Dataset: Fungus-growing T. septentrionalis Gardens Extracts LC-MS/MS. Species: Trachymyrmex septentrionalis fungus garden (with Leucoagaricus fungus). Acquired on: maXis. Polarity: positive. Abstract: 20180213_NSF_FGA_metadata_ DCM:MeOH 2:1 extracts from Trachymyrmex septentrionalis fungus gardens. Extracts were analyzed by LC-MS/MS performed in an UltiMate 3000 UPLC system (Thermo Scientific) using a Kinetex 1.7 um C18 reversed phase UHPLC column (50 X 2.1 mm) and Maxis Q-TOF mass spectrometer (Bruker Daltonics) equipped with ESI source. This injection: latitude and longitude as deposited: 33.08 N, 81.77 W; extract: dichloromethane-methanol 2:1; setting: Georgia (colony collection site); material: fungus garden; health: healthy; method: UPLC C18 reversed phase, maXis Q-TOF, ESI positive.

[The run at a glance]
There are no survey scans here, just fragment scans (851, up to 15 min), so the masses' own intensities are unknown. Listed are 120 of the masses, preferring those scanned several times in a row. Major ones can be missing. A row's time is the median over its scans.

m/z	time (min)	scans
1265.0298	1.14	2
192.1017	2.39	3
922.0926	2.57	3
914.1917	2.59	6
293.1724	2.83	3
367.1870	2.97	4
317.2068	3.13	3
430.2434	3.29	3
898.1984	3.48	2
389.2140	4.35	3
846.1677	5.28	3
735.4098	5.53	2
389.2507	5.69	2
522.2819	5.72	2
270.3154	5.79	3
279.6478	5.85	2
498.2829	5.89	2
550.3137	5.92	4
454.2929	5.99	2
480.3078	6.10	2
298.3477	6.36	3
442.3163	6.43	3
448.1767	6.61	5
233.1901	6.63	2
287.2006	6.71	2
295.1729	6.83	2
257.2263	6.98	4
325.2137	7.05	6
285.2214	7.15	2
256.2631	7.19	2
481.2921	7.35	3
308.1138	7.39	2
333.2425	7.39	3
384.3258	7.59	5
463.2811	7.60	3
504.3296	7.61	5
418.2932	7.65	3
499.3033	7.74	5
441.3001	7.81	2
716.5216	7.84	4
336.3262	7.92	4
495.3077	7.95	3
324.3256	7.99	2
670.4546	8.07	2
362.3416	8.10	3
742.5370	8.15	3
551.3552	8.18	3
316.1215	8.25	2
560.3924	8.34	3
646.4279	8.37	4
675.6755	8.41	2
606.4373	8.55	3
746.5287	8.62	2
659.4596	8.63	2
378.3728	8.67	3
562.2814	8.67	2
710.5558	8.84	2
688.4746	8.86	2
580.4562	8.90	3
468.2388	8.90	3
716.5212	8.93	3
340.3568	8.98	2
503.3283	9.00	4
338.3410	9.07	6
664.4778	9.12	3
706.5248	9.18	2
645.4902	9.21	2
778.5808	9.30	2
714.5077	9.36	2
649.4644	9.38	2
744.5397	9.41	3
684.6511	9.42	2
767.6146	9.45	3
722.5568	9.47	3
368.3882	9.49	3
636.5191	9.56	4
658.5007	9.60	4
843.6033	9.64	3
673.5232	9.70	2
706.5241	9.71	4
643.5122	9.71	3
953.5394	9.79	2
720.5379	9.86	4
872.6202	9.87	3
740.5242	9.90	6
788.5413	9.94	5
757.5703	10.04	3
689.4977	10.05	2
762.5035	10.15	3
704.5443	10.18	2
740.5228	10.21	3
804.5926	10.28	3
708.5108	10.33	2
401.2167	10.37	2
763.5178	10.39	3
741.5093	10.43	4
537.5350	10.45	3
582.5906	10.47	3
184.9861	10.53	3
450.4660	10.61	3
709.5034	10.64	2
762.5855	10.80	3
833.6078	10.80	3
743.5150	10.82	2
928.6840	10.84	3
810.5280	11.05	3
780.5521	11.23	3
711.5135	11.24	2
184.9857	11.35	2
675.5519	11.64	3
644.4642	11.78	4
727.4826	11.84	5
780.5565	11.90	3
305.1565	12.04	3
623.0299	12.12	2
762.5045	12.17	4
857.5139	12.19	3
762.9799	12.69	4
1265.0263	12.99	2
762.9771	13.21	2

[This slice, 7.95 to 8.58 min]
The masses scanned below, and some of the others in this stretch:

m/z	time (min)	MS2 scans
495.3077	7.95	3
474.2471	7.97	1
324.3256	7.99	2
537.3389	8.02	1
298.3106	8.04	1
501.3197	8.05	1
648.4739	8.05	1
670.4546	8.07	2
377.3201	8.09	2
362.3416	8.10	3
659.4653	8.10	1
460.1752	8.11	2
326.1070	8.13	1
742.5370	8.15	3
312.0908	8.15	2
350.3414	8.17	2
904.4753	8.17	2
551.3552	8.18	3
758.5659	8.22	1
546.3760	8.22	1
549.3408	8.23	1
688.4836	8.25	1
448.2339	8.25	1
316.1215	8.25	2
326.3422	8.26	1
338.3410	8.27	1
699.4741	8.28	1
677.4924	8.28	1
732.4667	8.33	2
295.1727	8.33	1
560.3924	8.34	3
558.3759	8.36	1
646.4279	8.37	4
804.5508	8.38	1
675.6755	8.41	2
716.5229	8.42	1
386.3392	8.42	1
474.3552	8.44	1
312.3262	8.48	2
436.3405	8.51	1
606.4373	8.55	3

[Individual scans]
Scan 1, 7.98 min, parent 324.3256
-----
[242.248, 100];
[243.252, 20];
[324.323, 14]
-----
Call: Ion C21H42NO+, likely [M+H]+ of C21H41NO; structure open. A better scan would help confirm this. (p = 0.89).
Fragment ions: 242.248 C15H32NO+ loss of C6H10; 324.323 C21H42NO+ precursor

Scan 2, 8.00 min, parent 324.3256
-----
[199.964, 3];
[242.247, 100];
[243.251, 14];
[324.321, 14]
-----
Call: Ion C21H42NO+, likely [M+H]+ of C21H41NO; structure open. A better scan would help confirm this. (p = 0.89).
Fragment ions: 242.247 C15H32NO+ loss of C6H10

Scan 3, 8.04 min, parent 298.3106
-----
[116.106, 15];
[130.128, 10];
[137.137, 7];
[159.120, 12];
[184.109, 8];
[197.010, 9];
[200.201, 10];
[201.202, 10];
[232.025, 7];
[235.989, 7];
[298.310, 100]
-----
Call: Ion C19H40NO+, likely [M+H]+ of C19H39NO; structure open.

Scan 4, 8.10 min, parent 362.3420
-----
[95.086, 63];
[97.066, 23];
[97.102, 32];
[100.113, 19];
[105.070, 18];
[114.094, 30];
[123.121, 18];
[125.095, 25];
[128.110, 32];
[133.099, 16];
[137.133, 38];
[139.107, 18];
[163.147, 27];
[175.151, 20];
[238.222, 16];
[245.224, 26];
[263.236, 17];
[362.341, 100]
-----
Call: The ion is C24H44NO+.

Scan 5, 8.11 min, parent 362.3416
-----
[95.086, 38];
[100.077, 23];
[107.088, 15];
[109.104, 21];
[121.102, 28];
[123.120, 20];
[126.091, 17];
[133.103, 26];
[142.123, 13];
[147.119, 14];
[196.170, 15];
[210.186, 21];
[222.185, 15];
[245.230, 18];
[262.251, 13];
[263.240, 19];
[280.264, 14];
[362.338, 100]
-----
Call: Low-mass fragments fit 121.102 C9H13+, 95.086 C7H11+.

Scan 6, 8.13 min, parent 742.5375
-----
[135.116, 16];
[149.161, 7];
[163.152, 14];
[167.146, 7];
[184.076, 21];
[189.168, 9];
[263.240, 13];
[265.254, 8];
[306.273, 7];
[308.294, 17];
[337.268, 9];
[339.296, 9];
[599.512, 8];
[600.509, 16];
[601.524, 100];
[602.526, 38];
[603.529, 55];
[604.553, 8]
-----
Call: The ion is C41H77NO8P+. (p = 0.99). Likely class: Glycerophospholipids.
Fragment ions: 135.116 C10H15+; 184.076 C12H10NO+; 265.254 C18H33O+; 308.294 C20H38NO+; 600.509 C35H71NO4P+; 601.524 C39H69O4+

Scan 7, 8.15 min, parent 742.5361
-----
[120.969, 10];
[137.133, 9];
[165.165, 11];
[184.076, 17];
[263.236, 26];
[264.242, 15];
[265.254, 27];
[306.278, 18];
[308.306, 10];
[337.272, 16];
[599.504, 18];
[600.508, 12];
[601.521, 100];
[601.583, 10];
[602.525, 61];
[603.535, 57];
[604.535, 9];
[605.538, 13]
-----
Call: The ion is C41H77NO8P+. (p = 0.99).
Fragment ions: 120.969 C2H2O4P+; 137.133 C10H17+; 184.076 C12H10NO+; 263.236 C18H31O+; 265.254 C18H33O+; 306.278 C20H36NO+; 337.272 C21H37O3+; 599.504 C39H67O4+; 600.508 C35H71NO4P+; 601.521 C39H69O4+; 602.525 C35H73NO4P+; 603.535 C39H71O4+

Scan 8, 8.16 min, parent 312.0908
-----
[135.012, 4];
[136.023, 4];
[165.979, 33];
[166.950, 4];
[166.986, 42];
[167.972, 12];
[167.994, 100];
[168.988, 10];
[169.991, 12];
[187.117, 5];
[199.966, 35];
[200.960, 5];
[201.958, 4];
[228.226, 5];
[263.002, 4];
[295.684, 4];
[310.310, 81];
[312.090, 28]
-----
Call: Ion C15H22NS3+, likely [M+H]+ of C15H21NS3; structure open. (p = 0.79). Likely class: Benzothiazoles.
Candidates for C15H21NS3 [M+H]+, with the chance of each: 2-(octyldisulfanyl)-1,3-benzothiazole, CCCCCCCCSSc1nc2ccccc2s1 0.44; 2-(2-ethylhexyldisulfanyl)-1,3-benzothiazole, CCCCC(CC)CSSc1nc2ccccc2s1 0.07; not listed 0.49
Fragment ions: 136.023 C7H6NS+; 165.979 C7H4NS2+; 166.986 C7H5NS2+•; 167.994 C7H6NS2+; 199.966 C7H6NS3+; 312.090 C15H22NS3+ precursor

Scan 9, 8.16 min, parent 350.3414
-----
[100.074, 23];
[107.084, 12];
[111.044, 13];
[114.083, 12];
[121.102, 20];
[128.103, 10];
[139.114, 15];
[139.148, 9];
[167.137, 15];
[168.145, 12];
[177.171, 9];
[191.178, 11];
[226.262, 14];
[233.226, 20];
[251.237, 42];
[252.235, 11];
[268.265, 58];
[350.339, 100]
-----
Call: Best ion formula, uncertain: C23H44NO+.

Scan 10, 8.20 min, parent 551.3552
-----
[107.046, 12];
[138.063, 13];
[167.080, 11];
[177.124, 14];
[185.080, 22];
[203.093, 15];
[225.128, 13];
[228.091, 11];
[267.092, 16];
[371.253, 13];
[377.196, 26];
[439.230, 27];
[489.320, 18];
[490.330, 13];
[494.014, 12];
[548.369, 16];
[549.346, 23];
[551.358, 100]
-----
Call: Best ion formula, uncertain: C29H52NaO8+. A better scan would help confirm this.

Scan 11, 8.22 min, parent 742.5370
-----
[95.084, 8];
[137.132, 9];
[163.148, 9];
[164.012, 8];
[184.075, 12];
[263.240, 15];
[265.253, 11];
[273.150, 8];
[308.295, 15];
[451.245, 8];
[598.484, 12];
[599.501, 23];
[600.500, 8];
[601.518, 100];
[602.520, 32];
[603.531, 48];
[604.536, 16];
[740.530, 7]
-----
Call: The ion is C41H77NO8P+. (p = 0.99). Likely class: Glycerophospholipids.
Fragment ions: 137.132 C10H17+; 163.148 C12H19+; 164.012 C4H7NO4P+; 265.253 C18H33O+; 273.150 C17H21O3+; 308.295 C20H38NO+; 451.245 C21H40O8P+; 599.501 C39H67O4+; 600.500 C38H66NO4+; 601.518 C39H69O4+

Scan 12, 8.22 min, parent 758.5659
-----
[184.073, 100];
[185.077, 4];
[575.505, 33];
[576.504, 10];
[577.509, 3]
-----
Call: Level 3: PC 34:2 | C42H80NO8P | [M+H]+.
Fragment ions: 184.073 C5H15NO4P+; 575.505 C37H67O4+

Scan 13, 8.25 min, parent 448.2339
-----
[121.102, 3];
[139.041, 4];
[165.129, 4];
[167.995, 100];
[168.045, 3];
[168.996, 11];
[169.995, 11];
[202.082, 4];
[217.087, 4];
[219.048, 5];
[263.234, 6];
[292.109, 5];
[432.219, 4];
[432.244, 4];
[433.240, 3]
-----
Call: Ion C25H38NO2S2+, likely [M+H]+ of C25H37NO2S2; structure open. (p = 0.74).
Candidates for C25H37NO2S2 [M+H]+, with the chance of each: CCCCCCC(O)CC=CCCCCCCCC(=O)Sc1nc2ccccc2s1 (in silico) 0.19; not listed 0.81
Fragment ions: 165.129 C11H17O+; 167.995 C7H6NS2+; 219.048 C12H11O2S+

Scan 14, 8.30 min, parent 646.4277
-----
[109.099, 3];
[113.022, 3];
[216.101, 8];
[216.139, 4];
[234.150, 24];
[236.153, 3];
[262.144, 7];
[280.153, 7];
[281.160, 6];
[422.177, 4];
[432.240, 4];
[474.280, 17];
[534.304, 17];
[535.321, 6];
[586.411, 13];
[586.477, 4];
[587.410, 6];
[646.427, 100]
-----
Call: Formula candidates: C35H61NNaO8+, score 0.09. Mass differences fit C2H4O2 to 586.411.

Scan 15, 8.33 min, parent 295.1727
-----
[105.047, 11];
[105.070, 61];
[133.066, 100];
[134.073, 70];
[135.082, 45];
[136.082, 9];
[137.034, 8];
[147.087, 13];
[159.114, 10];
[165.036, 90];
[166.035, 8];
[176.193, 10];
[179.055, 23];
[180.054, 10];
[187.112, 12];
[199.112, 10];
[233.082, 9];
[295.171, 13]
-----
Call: Formula candidates: C17H27O2S+, score 0.30. Low-mass fragments fit 105.070 C8H9+.

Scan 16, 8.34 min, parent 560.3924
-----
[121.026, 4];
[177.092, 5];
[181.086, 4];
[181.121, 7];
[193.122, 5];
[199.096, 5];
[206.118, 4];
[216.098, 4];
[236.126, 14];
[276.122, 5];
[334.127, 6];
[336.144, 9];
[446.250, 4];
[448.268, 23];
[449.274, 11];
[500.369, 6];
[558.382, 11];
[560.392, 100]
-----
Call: Ion C31H55NNaO6+, likely [M+Na]+ of C31H55NO6; structure open. A better scan would help confirm this. (p = 0.74).
Fragment ions: 121.026 C5H6NaO2+; 177.092 C11H13O2+; 181.086 C10H13O3+; 193.122 C12H17O2+; 199.096 C10H15O4+; 206.118 C12H16NO2+; 216.098 C11H15NNaO2+; 334.127 C15H21NNaO6+; 336.144 C15H23NNaO6+; 446.250 C23H37NNaO6+; 448.268 C23H39NNaO6+; 449.274 C23H40NNaO6+•; 500.369 C29H51NNaO4+ loss of C2H4O2; 560.392 C31H55NNaO6+ precursor

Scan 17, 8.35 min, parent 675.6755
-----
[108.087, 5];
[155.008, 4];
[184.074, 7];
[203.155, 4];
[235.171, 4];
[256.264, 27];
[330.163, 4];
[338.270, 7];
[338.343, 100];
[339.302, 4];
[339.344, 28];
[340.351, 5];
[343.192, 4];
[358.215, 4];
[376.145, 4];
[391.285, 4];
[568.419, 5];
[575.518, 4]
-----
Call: The ion is C44H87N2O2+. (p = 0.96).
Fragment ions: 203.155 C13H19N2+; 256.264 C16H34NO+; 338.343 C22H44NO+

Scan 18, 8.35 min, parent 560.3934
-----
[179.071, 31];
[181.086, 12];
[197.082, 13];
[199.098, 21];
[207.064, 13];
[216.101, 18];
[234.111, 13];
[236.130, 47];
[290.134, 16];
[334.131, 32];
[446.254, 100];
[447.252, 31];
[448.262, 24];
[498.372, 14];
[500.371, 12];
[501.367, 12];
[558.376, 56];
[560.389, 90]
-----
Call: Ion C31H55NNaO6+, likely [M+Na]+ of C31H55NO6; structure open. A better scan would help confirm this. (p = 0.72).
Fragment ions: 179.071 C10H11O3+; 181.086 C10H13O3+; 197.082 C10H13O4+; 199.098 C10H15O4+; 234.111 C11H17NNaO3+; 290.134 C14H21NNaO4+; 446.254 C23H37NNaO6+; 500.371 C29H51NNaO4+ loss of C2H4O2; 560.389 C31H55NNaO6+ precursor

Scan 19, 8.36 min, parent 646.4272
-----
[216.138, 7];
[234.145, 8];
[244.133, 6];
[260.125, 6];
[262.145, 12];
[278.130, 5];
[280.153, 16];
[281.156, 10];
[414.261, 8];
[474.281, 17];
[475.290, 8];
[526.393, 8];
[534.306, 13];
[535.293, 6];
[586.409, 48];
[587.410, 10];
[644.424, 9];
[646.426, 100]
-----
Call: Best ion formula, uncertain: C35H61NNaO8+. (p = 0.69).
Fragment ions: 216.138 C14H18NO+; 234.145 C12H21NNaO2+; 260.125 C13H19NNaO3+; 262.145 C15H20NO3+; 414.261 C23H37NNaO4+; 474.281 C25H41NNaO6+; 475.290 C25H42NNaO6+•; 526.393 C33H52NO4+; 534.306 C27H45NNaO8+; 586.409 C33H57NNaO6+ loss of C2H4O2

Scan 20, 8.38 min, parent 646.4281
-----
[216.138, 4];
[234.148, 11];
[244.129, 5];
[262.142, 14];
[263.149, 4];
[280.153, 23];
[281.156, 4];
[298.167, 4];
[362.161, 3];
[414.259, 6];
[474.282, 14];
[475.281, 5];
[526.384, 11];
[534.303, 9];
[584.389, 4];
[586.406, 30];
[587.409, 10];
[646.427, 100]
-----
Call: Best ion formula, uncertain: C35H61NNaO8+. (p = 0.69).
Fragment ions: 216.138 C14H18NO+; 262.142 C13H21NNaO3+; 263.149 C12H23O6+; 298.167 C15H24NO5+; 474.282 C25H41NNaO6+; 534.303 C27H45NNaO8+; 584.389 C33H55NNaO6+ loss of C2H6O2; 586.406 C33H57NNaO6+ loss of C2H4O2; 646.427 C35H61NNaO8+ precursor

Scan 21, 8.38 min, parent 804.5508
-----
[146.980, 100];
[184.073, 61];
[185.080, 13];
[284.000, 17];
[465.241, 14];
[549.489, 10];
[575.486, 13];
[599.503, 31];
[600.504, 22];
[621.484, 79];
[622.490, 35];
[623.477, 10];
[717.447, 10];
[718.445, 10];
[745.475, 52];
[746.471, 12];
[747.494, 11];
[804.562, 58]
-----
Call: The ion is C44H80NNaO8P+. (p = 0.98). Likely class: Glycerophospholipids.
Fragment ions: 622.490 C35H70NNaO4P+; 717.447 C39H67NaO8P+ loss of C5H13N; 718.445 C38H66NNaO8P+ loss of C6H14; 745.475 C41H71NaO8P+ loss of C3H9N; 746.471 C40H70NNaO8P+ loss of C4H10; 747.494 C41H73NaO8P+ loss of C3H7N

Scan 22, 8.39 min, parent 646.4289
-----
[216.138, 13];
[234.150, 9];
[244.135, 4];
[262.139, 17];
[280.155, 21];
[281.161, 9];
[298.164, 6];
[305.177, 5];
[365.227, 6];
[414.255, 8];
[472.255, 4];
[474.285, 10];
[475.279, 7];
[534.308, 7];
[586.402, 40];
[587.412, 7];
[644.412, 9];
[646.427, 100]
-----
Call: Best ion formula, uncertain: C35H61NNaO8+. (p = 0.69).
Fragment ions: 234.150 C14H20NO2+; 244.135 C15H18NO2+; 280.155 C15H22NO4+; 365.227 C19H34NaO5+; 474.285 C25H41NNaO6+; 534.308 C27H45NNaO8+; 587.412 C33H58NNaO6+•; 646.427 C35H61NNaO8+ precursor

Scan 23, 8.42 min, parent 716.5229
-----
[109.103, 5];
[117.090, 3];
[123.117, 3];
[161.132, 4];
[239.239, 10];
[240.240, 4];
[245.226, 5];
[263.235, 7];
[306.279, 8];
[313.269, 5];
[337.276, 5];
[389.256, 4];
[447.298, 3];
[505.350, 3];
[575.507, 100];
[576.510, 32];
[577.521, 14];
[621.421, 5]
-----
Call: [M+H]+ of PE 34:2, C39H74NO8P (rule-based lipid annotation). Sum composition; the individual chains are not resolved.
Fragment ions: 239.239 C16H31O+; 245.226 C18H29+; 263.235 C18H31O+; 306.279 C20H36NO+; 337.276 C21H37O3+; 575.507 C37H67O4+; 577.521 C37H69O4+

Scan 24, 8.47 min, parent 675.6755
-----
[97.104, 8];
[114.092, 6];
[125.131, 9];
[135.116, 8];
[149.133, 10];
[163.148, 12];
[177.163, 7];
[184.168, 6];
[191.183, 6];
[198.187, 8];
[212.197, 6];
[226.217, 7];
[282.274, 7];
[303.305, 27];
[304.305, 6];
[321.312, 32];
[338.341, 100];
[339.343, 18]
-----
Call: The ion is C44H87N2O2+. (p = 0.99). Likely class: Fatty Acyls.
Fragment ions: 114.092 C6H12NO+; 125.131 C9H17+; 135.116 C10H15+; 149.133 C11H17+; 163.148 C12H19+; 177.163 C13H21+; 184.168 C11H22NO+; 226.217 C14H28NO+; 303.305 C22H39+; 338.341 C22H44NO+

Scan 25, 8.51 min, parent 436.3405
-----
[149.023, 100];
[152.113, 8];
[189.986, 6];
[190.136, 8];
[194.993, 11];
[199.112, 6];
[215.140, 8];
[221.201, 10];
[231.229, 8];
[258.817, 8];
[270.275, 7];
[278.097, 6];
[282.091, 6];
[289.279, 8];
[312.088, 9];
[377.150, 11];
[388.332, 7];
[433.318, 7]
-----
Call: Best ion formula, uncertain: C26H46NO4+. A better scan would help confirm this. (p = 0.82).
Fragment ions: 149.023 C8H5O3+; 199.112 C14H15O+

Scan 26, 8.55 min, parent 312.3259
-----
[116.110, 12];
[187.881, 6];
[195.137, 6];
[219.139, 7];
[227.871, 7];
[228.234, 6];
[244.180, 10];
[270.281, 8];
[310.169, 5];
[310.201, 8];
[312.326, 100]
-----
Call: Best ion formula, uncertain: C20H42NO+.

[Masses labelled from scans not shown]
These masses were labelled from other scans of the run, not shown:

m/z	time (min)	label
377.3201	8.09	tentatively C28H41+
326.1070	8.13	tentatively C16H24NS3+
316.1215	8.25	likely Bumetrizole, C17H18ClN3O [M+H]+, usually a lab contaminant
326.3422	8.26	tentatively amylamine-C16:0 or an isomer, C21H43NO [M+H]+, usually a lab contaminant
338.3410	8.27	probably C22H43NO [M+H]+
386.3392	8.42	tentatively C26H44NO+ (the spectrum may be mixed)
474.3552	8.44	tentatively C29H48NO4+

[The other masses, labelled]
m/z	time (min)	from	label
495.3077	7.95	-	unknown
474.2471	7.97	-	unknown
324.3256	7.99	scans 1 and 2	probably C21H41NO [M+H]+
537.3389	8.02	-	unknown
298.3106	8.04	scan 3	probably C19H39NO [M+H]+
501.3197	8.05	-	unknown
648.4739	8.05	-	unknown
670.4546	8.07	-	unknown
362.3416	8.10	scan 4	probably C24H44NO+
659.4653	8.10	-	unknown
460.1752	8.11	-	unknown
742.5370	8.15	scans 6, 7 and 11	C41H77NO8P+
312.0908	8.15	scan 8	probably C15H21NS3 [M+H]+
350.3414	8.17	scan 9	tentatively C23H44NO+
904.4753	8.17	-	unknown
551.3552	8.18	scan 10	tentatively C29H52NaO8+
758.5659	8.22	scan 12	PC 34:2, C42H80NO8P [M+H]+
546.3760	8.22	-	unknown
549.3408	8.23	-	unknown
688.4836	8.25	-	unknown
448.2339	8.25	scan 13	probably C25H37NO2S2 [M+H]+
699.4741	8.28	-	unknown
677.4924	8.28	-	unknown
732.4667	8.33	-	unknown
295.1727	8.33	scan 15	unknown
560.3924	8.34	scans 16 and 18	probably C31H55NO6 [M+Na]+
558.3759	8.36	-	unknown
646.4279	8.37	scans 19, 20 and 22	tentatively C35H61NNaO8+
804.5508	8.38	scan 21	C44H80NNaO8P+
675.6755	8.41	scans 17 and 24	C44H87N2O2+
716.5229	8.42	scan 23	PE 34:2, C39H74NO8P [M+H]+
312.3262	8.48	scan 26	tentatively C20H42NO+
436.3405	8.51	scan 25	tentatively C26H46NO4+
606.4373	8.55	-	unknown